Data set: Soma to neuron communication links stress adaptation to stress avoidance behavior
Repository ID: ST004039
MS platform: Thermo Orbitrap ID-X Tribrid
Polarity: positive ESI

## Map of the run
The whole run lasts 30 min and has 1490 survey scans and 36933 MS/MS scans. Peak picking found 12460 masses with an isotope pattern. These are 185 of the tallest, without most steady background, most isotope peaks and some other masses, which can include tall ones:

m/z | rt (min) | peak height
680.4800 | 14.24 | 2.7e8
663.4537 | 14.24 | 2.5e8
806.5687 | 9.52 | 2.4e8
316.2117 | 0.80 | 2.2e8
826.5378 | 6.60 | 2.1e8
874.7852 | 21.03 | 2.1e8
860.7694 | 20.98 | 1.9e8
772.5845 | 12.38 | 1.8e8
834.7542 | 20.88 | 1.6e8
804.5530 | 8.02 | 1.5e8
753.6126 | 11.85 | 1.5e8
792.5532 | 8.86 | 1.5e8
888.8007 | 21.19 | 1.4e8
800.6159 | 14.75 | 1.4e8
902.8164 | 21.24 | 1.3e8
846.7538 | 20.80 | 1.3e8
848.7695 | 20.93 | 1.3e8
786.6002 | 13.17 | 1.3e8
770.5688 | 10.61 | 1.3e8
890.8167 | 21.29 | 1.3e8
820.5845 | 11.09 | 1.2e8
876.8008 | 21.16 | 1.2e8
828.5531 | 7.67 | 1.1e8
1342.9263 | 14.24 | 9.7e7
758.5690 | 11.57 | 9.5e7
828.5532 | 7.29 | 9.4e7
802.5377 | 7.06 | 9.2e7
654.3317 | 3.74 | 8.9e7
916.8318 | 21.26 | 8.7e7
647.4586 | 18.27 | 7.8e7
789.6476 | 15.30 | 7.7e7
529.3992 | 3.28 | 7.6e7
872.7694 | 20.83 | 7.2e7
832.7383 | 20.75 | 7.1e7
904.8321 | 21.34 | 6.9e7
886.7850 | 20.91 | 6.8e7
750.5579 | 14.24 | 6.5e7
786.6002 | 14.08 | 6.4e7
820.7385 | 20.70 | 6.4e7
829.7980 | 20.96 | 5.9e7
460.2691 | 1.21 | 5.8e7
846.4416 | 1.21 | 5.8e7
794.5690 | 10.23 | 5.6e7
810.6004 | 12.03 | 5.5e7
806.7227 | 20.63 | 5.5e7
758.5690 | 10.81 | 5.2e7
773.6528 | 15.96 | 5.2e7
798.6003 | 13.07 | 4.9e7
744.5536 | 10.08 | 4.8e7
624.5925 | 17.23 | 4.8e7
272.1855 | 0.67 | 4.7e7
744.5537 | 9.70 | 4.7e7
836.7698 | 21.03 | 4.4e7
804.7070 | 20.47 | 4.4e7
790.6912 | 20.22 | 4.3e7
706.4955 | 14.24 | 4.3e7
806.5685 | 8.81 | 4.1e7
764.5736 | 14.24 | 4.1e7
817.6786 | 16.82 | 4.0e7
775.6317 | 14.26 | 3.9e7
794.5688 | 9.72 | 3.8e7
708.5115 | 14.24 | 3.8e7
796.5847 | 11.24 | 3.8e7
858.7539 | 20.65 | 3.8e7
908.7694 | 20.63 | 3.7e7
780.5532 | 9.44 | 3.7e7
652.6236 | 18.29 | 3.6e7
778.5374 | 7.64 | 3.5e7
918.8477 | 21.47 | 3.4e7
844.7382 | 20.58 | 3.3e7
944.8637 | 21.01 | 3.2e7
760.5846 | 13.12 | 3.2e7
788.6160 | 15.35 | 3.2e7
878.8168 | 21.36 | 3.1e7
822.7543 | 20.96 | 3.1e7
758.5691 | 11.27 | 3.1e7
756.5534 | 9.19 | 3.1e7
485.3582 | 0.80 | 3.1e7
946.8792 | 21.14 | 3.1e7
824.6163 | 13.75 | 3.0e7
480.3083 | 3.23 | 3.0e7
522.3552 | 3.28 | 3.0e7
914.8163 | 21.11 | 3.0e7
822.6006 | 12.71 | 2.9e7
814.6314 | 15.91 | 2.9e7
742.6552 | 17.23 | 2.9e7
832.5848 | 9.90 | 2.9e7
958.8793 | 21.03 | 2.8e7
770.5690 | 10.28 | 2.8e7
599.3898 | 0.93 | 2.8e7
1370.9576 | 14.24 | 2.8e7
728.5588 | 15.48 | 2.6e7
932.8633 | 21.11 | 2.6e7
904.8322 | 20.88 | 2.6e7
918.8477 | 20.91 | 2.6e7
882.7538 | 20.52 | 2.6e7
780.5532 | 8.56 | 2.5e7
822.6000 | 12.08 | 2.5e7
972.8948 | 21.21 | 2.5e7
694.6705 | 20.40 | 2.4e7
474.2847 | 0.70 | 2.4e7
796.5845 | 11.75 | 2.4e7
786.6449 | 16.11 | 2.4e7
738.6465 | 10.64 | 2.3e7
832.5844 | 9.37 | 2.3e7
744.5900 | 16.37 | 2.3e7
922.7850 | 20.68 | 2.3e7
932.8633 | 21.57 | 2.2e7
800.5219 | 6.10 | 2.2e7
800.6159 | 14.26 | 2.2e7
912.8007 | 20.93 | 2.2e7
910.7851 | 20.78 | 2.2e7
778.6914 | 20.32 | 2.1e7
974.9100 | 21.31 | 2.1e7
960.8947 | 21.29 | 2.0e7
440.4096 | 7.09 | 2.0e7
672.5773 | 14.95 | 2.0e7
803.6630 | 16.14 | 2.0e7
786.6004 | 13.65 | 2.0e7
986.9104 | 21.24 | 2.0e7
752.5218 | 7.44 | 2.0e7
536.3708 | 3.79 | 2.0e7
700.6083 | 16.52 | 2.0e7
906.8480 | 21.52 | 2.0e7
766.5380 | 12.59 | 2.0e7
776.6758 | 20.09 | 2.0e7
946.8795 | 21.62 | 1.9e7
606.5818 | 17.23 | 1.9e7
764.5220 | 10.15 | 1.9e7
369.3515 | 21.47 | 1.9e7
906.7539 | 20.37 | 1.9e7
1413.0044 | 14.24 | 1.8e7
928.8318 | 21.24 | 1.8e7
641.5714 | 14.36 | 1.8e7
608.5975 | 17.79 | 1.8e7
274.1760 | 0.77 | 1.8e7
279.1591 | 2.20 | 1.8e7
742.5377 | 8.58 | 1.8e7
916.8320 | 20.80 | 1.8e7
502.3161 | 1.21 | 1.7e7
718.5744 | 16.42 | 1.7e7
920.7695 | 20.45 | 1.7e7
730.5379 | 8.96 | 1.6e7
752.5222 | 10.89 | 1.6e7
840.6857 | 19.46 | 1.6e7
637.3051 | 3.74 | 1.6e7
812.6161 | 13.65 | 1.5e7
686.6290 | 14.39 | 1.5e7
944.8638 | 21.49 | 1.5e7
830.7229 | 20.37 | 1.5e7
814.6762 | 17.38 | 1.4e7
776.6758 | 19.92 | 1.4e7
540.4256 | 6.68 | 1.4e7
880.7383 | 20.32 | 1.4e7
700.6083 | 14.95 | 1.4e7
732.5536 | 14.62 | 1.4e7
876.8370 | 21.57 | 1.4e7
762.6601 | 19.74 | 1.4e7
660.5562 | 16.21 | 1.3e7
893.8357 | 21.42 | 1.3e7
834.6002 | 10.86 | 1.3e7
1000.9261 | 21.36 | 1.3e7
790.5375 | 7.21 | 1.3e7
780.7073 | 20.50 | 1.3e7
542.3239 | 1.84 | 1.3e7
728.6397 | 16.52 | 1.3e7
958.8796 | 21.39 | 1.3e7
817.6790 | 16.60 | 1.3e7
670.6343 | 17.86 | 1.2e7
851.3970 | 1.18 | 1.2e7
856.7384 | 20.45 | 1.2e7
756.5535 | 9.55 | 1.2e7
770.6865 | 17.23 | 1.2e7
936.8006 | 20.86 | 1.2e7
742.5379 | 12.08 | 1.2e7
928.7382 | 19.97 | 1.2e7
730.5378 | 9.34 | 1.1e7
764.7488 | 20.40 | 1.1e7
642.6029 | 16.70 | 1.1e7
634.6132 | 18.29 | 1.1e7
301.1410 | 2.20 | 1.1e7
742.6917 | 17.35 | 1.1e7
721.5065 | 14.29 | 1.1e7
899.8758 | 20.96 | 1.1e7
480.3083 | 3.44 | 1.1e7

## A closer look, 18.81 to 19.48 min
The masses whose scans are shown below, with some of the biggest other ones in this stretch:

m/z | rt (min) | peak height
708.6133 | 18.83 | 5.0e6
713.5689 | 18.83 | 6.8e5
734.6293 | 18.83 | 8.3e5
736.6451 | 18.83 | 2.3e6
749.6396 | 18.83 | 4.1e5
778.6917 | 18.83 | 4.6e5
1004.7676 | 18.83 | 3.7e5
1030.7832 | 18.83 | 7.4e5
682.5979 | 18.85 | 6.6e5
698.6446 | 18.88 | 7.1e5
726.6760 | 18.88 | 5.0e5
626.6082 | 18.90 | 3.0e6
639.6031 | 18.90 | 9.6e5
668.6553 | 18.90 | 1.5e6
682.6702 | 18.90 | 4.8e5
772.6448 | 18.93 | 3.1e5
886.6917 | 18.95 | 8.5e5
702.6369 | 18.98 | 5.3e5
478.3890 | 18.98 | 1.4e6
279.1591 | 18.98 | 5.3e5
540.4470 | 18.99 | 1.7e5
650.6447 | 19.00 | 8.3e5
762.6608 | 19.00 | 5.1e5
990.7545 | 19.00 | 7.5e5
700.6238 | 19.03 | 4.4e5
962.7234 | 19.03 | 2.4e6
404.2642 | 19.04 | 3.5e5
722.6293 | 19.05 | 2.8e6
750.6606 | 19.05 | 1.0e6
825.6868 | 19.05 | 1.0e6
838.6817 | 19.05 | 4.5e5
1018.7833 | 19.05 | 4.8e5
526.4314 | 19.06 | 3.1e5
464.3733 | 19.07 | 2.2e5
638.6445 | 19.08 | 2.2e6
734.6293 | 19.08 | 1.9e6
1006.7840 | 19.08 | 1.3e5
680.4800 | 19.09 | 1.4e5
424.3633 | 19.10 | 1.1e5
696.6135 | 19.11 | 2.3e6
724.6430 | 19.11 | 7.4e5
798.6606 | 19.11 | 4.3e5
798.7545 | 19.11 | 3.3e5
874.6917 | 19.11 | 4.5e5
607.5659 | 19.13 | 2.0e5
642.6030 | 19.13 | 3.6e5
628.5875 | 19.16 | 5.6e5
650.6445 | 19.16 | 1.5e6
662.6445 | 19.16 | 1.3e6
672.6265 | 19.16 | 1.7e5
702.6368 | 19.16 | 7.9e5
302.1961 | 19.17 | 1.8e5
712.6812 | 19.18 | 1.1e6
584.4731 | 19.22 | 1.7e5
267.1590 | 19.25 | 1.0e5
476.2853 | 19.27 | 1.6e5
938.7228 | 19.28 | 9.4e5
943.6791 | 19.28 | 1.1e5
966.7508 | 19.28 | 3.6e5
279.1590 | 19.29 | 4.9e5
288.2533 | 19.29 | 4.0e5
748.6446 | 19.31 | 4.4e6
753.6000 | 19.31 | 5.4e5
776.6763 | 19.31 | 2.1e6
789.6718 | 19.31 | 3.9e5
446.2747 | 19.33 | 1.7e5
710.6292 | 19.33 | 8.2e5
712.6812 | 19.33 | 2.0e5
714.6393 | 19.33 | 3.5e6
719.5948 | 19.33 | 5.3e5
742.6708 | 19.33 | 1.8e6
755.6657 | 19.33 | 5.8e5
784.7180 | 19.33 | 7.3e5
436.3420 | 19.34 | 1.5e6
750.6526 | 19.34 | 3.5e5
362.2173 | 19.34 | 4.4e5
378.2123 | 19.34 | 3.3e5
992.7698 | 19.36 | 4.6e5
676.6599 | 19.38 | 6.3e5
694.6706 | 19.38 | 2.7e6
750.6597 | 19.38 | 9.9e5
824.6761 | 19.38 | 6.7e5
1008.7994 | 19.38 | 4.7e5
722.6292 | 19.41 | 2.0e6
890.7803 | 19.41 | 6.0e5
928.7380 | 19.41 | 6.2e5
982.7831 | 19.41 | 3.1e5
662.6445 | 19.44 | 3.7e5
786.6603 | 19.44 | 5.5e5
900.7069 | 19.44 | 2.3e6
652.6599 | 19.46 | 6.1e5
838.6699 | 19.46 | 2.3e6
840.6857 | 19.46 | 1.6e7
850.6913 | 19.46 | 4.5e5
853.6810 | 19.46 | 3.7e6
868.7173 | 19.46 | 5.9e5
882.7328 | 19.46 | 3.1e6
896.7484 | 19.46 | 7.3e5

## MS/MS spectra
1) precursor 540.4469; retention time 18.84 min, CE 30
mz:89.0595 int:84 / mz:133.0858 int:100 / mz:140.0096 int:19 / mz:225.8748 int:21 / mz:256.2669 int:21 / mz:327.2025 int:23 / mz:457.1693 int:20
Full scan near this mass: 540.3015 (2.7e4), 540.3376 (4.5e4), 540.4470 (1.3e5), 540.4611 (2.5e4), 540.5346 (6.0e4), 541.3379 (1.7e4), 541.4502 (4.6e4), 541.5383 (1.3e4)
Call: [M+NH4]+ of C28H58O8; a weak lead is CCCCCCCCCCCCCCOCCOCCOCCOCCOCCOCCOCCO or something close to it. The spectrum may be mixed.

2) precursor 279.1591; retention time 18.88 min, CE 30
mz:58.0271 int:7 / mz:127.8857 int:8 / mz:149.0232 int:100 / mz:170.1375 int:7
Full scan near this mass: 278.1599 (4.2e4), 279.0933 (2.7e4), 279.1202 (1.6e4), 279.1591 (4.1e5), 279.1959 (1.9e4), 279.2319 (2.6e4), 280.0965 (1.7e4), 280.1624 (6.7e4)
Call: Composition C16H23O4+; not identified further. Likely class: Benzene and substituted derivatives.
Peaks: 149.0232: C8H5O3+ loss of C8H18O
Chance of each structure for C16H22O4 [M+H]+: Dibutyl phthalate, CCCCOC(=O)c1ccccc1C(=O)OCCCC, p=0.26; Octyl hydrogen phthalate, CCCCCCCCOC(=O)c1ccccc1C(=O)O, p=0.05; Diisobutyl phthalate, CC(C)COC(=O)c1ccccc1C(=O)OCC(C)C, p=0.05; other, p=0.64

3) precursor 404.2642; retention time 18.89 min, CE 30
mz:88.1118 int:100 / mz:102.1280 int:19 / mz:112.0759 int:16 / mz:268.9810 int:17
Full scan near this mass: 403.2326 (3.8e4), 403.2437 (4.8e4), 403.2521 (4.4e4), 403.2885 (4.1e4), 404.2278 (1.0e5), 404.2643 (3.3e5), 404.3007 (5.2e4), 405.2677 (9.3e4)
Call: Tentative composition C20H38NO7+.
Peaks: 88.1118: C5H14N+; 102.1280: C6H16N+; 112.0759: C6H10NO+

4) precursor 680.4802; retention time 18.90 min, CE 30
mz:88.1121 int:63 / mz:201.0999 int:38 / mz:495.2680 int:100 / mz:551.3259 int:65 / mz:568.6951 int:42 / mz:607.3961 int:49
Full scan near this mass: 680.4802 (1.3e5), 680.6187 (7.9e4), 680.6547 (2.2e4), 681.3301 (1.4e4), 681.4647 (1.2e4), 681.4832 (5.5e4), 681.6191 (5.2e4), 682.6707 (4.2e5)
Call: Composition C42H67NO4P+; not identified further. Another ion of the same compound would help confirm this.

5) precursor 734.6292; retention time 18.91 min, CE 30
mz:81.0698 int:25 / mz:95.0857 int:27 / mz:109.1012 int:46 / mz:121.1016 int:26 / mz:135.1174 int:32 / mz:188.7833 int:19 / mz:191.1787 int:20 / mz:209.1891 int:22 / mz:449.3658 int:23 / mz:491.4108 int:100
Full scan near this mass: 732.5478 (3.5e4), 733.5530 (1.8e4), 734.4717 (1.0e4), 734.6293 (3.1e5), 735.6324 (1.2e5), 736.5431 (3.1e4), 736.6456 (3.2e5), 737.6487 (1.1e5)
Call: triacylglycerol; TG 42:3; C45H80O6; [M+NH4]+.
Peaks: 81.0698: C6H9+; 95.0857: C7H11+; 109.1012: C8H13+; 121.1016: C9H13+; 135.1174: C10H15+; 191.1787: C14H23+; 209.1891: C14H25O+

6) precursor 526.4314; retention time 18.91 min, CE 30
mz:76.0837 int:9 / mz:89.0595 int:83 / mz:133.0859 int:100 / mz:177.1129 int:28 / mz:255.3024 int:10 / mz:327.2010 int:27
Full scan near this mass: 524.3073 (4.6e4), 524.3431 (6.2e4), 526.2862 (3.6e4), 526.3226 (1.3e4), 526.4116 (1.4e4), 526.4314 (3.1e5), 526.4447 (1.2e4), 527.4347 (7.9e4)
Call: Likely formula C27H56O8 ([M+NH4]+, ion C27H60NO8+).
Peaks: 327.2010: C14H31O8+ loss of C13H29N
Chance of each structure for C27H56O8 [M+NH4]+: CCCCCCCCCCCCCOCCOCCOCCOCCOCCOCCOCCO, p=0.19; CCCCCCCCCCCC(C)OCCOCCOCCOCCOCCOCCOCCO (in silico), p=0.10; other, p=0.71

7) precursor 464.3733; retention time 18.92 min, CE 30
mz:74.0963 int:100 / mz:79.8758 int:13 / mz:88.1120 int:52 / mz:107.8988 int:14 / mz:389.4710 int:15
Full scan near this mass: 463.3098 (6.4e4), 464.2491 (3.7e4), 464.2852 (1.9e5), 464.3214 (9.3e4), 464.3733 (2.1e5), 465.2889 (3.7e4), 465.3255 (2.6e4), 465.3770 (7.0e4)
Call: Composition C28H50NO4+; not identified further.
Peaks: 74.0963: C4H12N+; 88.1120: C5H14N+

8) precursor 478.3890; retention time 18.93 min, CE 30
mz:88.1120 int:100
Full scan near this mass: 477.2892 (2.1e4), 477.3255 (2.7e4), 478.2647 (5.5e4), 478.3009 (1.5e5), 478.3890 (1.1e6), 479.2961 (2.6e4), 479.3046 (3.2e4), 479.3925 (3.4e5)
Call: Composition C29H52NO4+; not identified further.
Peaks: 88.1120: C5H14N+

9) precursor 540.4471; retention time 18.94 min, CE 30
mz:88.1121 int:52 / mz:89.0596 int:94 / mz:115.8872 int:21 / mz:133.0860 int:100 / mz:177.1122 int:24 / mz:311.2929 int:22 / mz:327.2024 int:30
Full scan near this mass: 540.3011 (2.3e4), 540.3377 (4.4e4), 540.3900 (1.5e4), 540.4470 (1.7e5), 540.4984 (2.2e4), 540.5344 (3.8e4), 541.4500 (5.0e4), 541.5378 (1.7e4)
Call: Composition C28H62NO8+; not identified further.

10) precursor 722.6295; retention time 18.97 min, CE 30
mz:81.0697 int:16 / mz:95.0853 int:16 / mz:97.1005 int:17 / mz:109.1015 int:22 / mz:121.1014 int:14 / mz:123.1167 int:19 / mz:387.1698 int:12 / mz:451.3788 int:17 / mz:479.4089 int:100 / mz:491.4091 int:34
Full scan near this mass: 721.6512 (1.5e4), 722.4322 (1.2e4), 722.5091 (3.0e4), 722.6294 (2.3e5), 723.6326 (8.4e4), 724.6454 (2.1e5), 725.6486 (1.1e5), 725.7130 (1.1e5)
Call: triacylglycerol; TG 41:2; C44H80O6; [M+NH4]+. Sum composition; the individual chains are not resolved.
Peaks: 81.0697: C6H9+; 95.0853: C7H11+; 97.1005: C7H13+; 109.1015: C8H13+; 121.1014: C9H13+; 123.1167: C9H15+; 479.4089: C30H55O4+; 491.4091: C31H55O4+

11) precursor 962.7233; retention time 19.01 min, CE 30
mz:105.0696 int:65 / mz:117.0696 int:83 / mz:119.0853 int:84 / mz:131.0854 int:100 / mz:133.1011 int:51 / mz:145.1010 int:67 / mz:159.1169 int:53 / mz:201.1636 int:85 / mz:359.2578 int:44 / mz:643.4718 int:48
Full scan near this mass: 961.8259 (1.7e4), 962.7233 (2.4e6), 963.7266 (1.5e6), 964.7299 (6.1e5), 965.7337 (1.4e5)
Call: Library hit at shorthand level: TG 60:15 | C63H92O6 | [M+NH4]+. Sum composition; the individual chains are not resolved.
Peaks: 105.0696: C8H9+; 117.0696: C9H9+; 119.0853: C9H11+; 131.0854: C10H11+; 133.1011: C10H13+; 145.1010: C11H13+; 159.1169: C12H15+; 201.1636: C15H21+; 359.2578: C23H35O3+; 643.4718: C43H63O4+

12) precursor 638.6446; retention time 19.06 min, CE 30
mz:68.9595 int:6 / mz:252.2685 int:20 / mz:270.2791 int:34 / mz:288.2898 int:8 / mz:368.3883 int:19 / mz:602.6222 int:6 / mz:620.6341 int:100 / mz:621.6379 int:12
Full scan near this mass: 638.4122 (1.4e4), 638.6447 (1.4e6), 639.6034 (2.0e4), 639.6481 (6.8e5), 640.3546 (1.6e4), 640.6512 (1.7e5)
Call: Likely formula C41H83NO3 ([M+H]+, ion C41H84NO3+).
Peaks: 252.2685: C17H34N+; 270.2791: C17H36NO+; 288.2898: C17H38NO2+; 368.3883: C24H50NO+; 602.6222: C41H80NO+ loss of 2 H2O; 620.6341: C41H82NO2+ loss of H2O

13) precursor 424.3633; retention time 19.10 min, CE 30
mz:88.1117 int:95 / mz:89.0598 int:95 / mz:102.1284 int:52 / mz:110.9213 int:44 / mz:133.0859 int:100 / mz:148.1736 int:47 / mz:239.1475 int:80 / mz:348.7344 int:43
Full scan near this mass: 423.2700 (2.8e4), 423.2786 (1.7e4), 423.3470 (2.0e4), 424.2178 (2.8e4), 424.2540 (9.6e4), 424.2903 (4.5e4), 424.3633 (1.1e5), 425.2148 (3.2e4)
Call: Composition C22H50NO6+; not identified further. A better scan would help confirm this. The spectrum may be mixed.

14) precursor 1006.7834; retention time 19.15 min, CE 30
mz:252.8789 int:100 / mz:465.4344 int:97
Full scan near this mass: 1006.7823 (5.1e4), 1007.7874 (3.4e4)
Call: Tentative composition C59H109NO9P+. A better scan would help confirm this. Some main peaks are unassigned, so the spectrum may be mixed.

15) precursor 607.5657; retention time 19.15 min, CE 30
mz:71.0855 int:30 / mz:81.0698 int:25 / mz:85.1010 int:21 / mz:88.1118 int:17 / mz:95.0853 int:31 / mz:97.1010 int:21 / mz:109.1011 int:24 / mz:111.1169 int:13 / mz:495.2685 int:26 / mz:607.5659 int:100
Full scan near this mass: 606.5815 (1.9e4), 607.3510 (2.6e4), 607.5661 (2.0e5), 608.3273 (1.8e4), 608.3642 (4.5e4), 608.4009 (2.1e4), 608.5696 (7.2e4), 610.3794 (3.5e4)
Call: Tentative composition C39H75O4+.
Peaks: 71.0855: C5H11+; 81.0698: C6H9+; 85.1010: C6H13+; 95.0853: C7H11+; 97.1010: C7H13+; 109.1011: C8H13+; 111.1169: C8H15+; 607.5659: C39H75O4+ (precursor)

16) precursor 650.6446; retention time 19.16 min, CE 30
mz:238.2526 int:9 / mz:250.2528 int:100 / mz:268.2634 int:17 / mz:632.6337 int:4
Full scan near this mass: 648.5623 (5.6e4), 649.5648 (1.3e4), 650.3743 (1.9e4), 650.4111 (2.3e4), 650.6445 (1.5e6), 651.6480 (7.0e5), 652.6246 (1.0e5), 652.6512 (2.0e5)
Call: Composition C42H84NO3+; not identified further. Likely class: Sphingolipids.
Peaks: 238.2526: C16H32N+; 250.2528: C17H32N+; 268.2634: C17H34NO+; 632.6337: C42H82NO2+ loss of H2O

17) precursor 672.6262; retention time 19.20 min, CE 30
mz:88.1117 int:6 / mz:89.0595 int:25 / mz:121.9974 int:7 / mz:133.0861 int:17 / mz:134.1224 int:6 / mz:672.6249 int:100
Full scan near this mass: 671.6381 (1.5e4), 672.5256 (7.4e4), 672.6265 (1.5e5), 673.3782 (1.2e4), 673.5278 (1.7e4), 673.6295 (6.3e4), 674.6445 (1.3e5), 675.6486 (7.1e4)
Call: [M+Na]+ of Cer 42:1;O2, C42H83NO3. Another ion of the same compound would help confirm this.
Peaks: 88.1117: C5H14N+; 672.6249: C42H83NNaO3+ (precursor)

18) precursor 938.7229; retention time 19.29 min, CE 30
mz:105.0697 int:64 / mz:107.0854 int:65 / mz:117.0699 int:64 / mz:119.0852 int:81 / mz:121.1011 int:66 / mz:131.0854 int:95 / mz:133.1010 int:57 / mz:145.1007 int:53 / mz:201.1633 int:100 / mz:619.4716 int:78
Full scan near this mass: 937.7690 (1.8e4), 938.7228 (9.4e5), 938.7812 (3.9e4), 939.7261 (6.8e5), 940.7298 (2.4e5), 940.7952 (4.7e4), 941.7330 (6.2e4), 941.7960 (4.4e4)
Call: triacylglycerol; TG 58:13; C61H92O6; [M+NH4]+.
Peaks: 105.0697: C8H9+; 107.0854: C8H11+; 117.0699: C9H9+; 119.0852: C9H11+; 121.1011: C9H13+; 131.0854: C10H11+; 133.1010: C10H13+; 145.1007: C11H13+; 201.1633: C15H21+; 619.4716: C41H63O4+

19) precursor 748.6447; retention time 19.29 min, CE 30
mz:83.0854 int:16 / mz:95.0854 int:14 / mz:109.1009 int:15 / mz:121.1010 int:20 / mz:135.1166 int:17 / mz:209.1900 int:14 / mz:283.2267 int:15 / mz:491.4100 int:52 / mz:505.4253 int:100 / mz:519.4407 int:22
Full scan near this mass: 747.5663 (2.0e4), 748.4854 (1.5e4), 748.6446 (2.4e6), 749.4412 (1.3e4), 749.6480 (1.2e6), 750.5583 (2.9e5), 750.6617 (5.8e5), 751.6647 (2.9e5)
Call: triacylglycerol; TG 43:3; C46H82O6; [M+NH4]+.
Peaks: 83.0854: C6H11+; 95.0854: C7H11+; 109.1009: C8H13+; 121.1010: C9H13+; 135.1166: C10H15+; 209.1900: C14H25O+; 283.2267: C17H31O3+; 491.4100: C31H55O4+; 505.4253: C32H57O4+; 519.4407: C33H59O4+

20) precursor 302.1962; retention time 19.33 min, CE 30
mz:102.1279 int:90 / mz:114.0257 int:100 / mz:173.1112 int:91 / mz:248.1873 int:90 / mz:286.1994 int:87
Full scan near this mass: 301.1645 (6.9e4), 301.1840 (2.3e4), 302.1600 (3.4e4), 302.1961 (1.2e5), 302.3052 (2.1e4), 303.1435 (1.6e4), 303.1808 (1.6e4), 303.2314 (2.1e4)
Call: Tentative composition C15H28NO5+. A better scan would help confirm this.

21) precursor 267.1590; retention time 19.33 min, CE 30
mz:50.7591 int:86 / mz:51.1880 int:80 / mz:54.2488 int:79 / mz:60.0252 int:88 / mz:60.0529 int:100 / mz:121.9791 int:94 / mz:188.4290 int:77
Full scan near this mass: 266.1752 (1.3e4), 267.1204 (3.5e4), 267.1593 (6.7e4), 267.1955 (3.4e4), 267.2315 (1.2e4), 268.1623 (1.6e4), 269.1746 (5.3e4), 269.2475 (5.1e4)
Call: Tentative composition C15H23O4+. A better scan would help confirm this. Some main peaks are unassigned, so the spectrum may be mixed. The spectrum may be mixed.

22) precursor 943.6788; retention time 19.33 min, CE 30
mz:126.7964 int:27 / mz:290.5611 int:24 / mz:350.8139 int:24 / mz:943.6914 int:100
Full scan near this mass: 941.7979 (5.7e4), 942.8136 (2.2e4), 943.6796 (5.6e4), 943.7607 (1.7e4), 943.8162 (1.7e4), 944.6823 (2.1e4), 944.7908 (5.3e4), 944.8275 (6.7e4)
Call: Elutes with scan 18, and the two masses fit one molecule, C61H92O6, as [M+NH4]+ there and [M+Na]+ here. So this ion is probably C61H92NaO6+.

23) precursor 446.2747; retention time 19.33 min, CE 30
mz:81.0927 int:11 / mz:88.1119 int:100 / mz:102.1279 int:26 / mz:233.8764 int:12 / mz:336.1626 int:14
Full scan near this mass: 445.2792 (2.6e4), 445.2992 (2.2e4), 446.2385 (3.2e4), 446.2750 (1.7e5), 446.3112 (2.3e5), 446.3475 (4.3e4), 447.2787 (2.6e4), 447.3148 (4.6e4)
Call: Low-mass fragments fit 102.1279 C6H16N+, 88.1119 C5H14N+. Tentative formulas, best first: C22H40NO8+, score 0.54. The spectrum may be mixed.

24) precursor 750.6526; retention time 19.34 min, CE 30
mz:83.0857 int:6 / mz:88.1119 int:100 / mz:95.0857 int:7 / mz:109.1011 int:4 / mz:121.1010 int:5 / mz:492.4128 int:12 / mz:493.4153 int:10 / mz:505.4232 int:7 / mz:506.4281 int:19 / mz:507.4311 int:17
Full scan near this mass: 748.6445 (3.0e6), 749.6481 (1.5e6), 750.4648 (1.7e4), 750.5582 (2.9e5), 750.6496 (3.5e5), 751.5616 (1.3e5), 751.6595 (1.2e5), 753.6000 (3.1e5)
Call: Tentative composition C46H86NO6+. What was isolated is the M+2 isotope of that ion.

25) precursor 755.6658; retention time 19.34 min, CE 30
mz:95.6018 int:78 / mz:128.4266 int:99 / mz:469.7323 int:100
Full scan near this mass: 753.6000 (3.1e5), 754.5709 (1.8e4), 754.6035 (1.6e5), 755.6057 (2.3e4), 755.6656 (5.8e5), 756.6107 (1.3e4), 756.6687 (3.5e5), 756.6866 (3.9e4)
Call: Tentative composition C48H87N2O4+. Another ion of the same compound would help confirm this.

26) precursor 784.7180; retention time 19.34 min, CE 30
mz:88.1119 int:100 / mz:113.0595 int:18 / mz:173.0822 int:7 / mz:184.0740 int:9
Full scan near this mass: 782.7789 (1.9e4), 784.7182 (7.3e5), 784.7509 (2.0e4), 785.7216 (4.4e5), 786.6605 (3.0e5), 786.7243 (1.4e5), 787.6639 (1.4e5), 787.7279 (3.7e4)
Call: Tentative composition C51H94NO4+. A better scan would help confirm this.
Peaks: 113.0595: C6H9O2+

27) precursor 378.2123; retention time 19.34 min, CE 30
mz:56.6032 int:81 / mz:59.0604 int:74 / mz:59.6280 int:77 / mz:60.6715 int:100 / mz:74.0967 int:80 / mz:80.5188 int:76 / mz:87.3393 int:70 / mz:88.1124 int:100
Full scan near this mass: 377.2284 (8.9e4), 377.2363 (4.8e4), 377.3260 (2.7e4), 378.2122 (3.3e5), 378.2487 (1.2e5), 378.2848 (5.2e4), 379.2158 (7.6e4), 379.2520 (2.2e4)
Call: Tentative composition C17H32NO8+. A better scan would help confirm this. Some main peaks are unassigned, so the spectrum may be mixed.

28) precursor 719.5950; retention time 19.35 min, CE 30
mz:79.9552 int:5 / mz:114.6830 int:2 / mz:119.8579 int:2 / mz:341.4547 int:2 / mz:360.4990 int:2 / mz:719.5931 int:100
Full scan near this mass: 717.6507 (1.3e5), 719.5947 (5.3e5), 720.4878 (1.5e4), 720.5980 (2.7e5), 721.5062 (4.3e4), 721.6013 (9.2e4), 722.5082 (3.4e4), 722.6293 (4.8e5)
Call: Tentative composition C46H80NaO4+. Another ion of the same compound would help confirm this.

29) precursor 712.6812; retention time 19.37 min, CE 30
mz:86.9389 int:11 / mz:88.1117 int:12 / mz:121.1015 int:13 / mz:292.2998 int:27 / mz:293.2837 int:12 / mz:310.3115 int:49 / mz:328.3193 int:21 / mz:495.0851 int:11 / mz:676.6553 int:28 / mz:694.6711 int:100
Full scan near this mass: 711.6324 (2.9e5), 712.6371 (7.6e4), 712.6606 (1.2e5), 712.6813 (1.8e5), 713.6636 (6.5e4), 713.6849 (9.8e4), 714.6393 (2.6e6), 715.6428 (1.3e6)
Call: Likely formula C44H89NO5 ([M+H]+, ion C44H90NO5+).
Peaks: 88.1117: C5H14N+; 121.1015: C9H13+; 292.2998: C20H38N+; 293.2837: C20H37O+; 694.6711: C44H88NO4+ loss of H2O

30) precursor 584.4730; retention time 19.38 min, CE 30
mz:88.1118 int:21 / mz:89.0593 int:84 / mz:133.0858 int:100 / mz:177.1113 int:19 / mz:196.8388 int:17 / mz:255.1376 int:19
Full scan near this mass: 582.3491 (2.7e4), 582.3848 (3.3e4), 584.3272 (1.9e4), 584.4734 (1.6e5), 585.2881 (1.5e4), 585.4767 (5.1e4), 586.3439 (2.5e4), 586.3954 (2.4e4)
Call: Composition C30H66NO9+; not identified further.
Peaks: 89.0593: C4H9O2+; 133.0858: C6H13O3+; 177.1113: C8H17O4+

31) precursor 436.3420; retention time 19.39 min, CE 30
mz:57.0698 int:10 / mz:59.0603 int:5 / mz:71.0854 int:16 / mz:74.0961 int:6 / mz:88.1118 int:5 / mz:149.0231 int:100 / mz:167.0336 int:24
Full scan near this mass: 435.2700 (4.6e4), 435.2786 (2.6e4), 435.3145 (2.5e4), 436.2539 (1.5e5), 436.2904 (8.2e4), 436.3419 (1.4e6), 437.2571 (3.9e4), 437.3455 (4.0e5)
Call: Likely formula C26H42O4 ([M+NH4]+, ion C26H46NO4+). Likely class: Benzene and substituted derivatives.
Peaks: 57.0698: C4H9+; 71.0854: C5H11+; 149.0231: C8H5O3+; 167.0336: C8H7O4+

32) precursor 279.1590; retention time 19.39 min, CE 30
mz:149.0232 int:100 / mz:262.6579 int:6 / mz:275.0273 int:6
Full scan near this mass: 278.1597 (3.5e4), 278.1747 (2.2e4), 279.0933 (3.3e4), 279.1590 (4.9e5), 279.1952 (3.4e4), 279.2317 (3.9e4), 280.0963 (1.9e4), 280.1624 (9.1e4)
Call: Likely formula C16H22O4 ([M+H]+, ion C16H23O4+). A better scan would help confirm this.
Peaks: 149.0232: C8H5O3+ loss of C8H18O

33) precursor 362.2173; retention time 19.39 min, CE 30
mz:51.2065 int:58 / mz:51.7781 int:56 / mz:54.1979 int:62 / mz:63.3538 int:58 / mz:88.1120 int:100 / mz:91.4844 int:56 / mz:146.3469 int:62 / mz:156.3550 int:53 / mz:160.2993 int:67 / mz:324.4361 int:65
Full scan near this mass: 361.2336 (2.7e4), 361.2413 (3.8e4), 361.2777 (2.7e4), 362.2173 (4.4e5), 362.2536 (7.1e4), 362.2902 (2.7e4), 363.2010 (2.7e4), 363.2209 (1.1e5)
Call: Tentative composition C17H32NO7+. A better scan would help confirm this. Some main peaks are unassigned, so the spectrum may be mixed.

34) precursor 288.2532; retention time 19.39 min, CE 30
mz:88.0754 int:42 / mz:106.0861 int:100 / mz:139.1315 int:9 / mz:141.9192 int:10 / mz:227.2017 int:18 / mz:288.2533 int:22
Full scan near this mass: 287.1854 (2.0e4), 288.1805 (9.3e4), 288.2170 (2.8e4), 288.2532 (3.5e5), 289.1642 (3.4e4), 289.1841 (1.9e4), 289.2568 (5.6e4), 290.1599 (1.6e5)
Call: Lauryl diethanolamide, CCCCCCCCCCCC(=O)N(CCO)CCO or a close isomer (C16H33NO3, [M+H]+). Likely class: Fatty Acyls.
Peaks: 88.0754: C4H10NO+; 106.0861: C4H12NO2+ loss of C12H22O; 288.2533: C16H34NO3+ (precursor)
Chance of each structure for C16H33NO3 [M+H]+: Lauryl diethanolamide, CCCCCCCCCCCC(=O)N(CCO)CCO, p=0.16; other, p=0.84

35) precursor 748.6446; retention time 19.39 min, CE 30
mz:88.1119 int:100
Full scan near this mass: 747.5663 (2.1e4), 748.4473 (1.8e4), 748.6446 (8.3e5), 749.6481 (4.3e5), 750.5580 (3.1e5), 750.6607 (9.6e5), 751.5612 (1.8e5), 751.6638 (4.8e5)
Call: Composition C46H86NO6+; not identified further. Likely class: Glycerolipids. A better scan would help confirm this.

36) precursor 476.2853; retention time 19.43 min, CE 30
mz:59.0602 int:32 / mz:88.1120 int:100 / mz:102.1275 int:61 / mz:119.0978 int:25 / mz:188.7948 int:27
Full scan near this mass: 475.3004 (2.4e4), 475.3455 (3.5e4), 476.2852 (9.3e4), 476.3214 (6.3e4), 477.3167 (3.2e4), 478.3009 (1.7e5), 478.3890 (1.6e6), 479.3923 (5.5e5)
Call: Low-mass fragments fit 102.1275 C6H16N+, 88.1120 C5H14N+, 59.0602 C2H7N2+.

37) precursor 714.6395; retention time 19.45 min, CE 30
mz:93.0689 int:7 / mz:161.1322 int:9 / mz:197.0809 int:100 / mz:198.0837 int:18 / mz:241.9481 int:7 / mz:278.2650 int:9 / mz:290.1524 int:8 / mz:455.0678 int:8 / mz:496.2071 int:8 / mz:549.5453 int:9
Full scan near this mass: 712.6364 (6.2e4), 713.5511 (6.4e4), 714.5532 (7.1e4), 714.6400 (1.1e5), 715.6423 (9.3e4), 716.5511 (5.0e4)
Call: Tentative composition C46H84NO4+. A better scan would help confirm this.
Peaks: 93.0689: C7H9+; 161.1322: C12H17+; 197.0809: C10H13O4+

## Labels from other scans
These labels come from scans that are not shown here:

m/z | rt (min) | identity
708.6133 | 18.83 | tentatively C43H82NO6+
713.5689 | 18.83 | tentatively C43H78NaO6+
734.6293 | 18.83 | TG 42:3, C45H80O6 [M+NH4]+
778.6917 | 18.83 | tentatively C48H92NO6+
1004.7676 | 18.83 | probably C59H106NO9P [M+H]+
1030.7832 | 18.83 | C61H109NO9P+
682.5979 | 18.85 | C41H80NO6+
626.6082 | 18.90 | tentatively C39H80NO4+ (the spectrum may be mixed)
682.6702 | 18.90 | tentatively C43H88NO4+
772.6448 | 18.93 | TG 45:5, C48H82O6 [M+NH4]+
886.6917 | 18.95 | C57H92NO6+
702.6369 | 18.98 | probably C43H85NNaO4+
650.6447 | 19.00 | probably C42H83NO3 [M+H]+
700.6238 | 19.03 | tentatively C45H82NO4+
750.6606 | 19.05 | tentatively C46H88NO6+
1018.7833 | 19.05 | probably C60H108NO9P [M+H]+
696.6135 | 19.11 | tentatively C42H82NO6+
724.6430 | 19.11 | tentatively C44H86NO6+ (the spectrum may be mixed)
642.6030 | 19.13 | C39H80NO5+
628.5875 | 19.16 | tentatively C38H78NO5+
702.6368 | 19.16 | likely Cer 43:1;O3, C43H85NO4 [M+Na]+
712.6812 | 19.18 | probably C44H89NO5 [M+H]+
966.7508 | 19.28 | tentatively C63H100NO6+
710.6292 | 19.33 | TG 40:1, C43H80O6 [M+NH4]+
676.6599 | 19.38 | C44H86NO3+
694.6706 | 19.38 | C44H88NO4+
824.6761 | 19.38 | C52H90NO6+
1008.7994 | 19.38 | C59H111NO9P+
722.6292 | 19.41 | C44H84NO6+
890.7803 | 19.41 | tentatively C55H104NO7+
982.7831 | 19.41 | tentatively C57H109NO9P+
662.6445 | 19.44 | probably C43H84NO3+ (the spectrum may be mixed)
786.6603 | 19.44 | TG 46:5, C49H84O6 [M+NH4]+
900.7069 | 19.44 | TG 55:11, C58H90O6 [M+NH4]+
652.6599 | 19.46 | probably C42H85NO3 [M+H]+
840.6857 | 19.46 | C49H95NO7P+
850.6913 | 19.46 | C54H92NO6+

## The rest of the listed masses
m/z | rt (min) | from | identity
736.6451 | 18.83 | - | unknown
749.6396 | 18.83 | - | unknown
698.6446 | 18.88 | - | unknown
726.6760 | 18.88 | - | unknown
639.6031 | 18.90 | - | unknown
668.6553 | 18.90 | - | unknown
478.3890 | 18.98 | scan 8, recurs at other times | C29H52NO4+ (perhaps background, or a peak's tail)
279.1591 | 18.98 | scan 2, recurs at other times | C16H23O4+ (perhaps background, or a peak's tail)
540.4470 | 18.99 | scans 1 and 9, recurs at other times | tentatively CCCCCCCCCCCCCCOCCOCCOCCOCCOCCOCCOCCO or an isomer, C28H58O8 [M+NH4]+ (the spectrum may be mixed), usually a lab contaminant (perhaps background, or a peak's tail)
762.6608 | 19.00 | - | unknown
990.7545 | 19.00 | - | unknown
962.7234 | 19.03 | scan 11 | putatively TG 60:15, C63H92O6 [M+NH4]+
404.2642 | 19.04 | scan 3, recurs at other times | tentatively C20H38NO7+ (perhaps background, or a peak's tail)
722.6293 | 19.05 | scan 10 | TG 41:2, C44H80O6 [M+NH4]+
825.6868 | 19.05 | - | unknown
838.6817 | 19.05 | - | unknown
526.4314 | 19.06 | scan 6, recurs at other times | probably C27H56O8 [M+NH4]+ (perhaps background, or a peak's tail)
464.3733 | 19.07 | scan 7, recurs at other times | C28H50NO4+ (perhaps background, or a peak's tail)
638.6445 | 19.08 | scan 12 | probably C41H83NO3 [M+H]+
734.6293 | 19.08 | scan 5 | TG 42:3, C45H80O6 [M+NH4]+
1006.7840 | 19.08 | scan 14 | tentatively C59H109NO9P+ (the spectrum may be mixed)
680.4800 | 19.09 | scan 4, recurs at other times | probably C42H67NO4P+ (perhaps background, or a peak's tail)
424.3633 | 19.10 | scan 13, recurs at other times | probably C22H50NO6+ (the spectrum may be mixed) (perhaps background, or a peak's tail)
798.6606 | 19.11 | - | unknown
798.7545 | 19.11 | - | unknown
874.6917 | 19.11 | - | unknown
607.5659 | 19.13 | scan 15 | tentatively C39H75O4+
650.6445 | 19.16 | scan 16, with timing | probably [M+H]+ of the molecule that gives 672.6265 (likely Cer 42:1;O2)
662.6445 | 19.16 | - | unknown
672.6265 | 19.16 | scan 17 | likely Cer 42:1;O2, C42H83NO3 [M+Na]+
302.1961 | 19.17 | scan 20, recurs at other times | tentatively C15H28NO5+ (perhaps background, or a peak's tail)
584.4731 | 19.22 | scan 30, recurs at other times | C30H66NO9+ (perhaps background, or a peak's tail)
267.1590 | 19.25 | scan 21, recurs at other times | tentatively C15H23O4+ (the spectrum may be mixed) (perhaps background, or a peak's tail)
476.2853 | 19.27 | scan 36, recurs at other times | unknown (perhaps background, or a peak's tail)
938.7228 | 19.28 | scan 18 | TG 58:13, C61H92O6 [M+NH4]+
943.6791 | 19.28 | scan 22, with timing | probably [M+Na]+ of the molecule that gives 938.7228 (TG 58:13)
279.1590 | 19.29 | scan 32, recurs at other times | probably C16H22O4 [M+H]+ (perhaps background, or a peak's tail)
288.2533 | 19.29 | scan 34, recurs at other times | Lauryl diethanolamide or an isomer, C16H33NO3 [M+H]+, usually a lab contaminant (perhaps background, or a peak's tail)
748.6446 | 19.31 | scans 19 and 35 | TG 43:3, C46H82O6 [M+NH4]+
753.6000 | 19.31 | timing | probably [M+Na]+ of the molecule that gives 748.6446 (TG 43:3)
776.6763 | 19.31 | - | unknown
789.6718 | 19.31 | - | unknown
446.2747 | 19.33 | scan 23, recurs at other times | unknown (perhaps background, or a peak's tail)
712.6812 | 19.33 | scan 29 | probably C44H89NO5 [M+H]+
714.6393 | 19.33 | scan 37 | tentatively C46H84NO4+
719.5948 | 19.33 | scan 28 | tentatively C46H80NaO4+
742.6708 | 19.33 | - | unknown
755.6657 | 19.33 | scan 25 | tentatively C48H87N2O4+
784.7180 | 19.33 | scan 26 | tentatively C51H94NO4+
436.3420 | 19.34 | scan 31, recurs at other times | probably C26H42O4 [M+NH4]+ (perhaps background, or a peak's tail)
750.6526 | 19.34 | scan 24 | perhaps an isotope peak of C46H86NO6+
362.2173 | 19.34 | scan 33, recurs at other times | tentatively C17H32NO7+ (the spectrum may be mixed) (perhaps background, or a peak's tail)
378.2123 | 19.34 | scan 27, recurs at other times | tentatively C17H32NO8+ (the spectrum may be mixed) (perhaps background, or a peak's tail)
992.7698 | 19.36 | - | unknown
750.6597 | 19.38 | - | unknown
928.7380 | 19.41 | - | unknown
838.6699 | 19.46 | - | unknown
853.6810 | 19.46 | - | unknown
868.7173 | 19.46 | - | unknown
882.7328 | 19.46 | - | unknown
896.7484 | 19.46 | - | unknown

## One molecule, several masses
- At 19.16 min, 2 masses probably come from one molecule, likely Cer 42:1;O2 (C42H83NO3): 672.6265 [M+Na]+ and 650.6445 [M+H]+.
- At 19.28 min, 2 masses probably come from one molecule, TG 58:13 (C61H92O6): 938.7228 [M+NH4]+ and 943.6791 [M+Na]+.
- At 19.31 min, 2 masses probably come from one molecule, TG 43:3 (C46H82O6): 748.6446 [M+NH4]+ and 753.6000 [M+Na]+.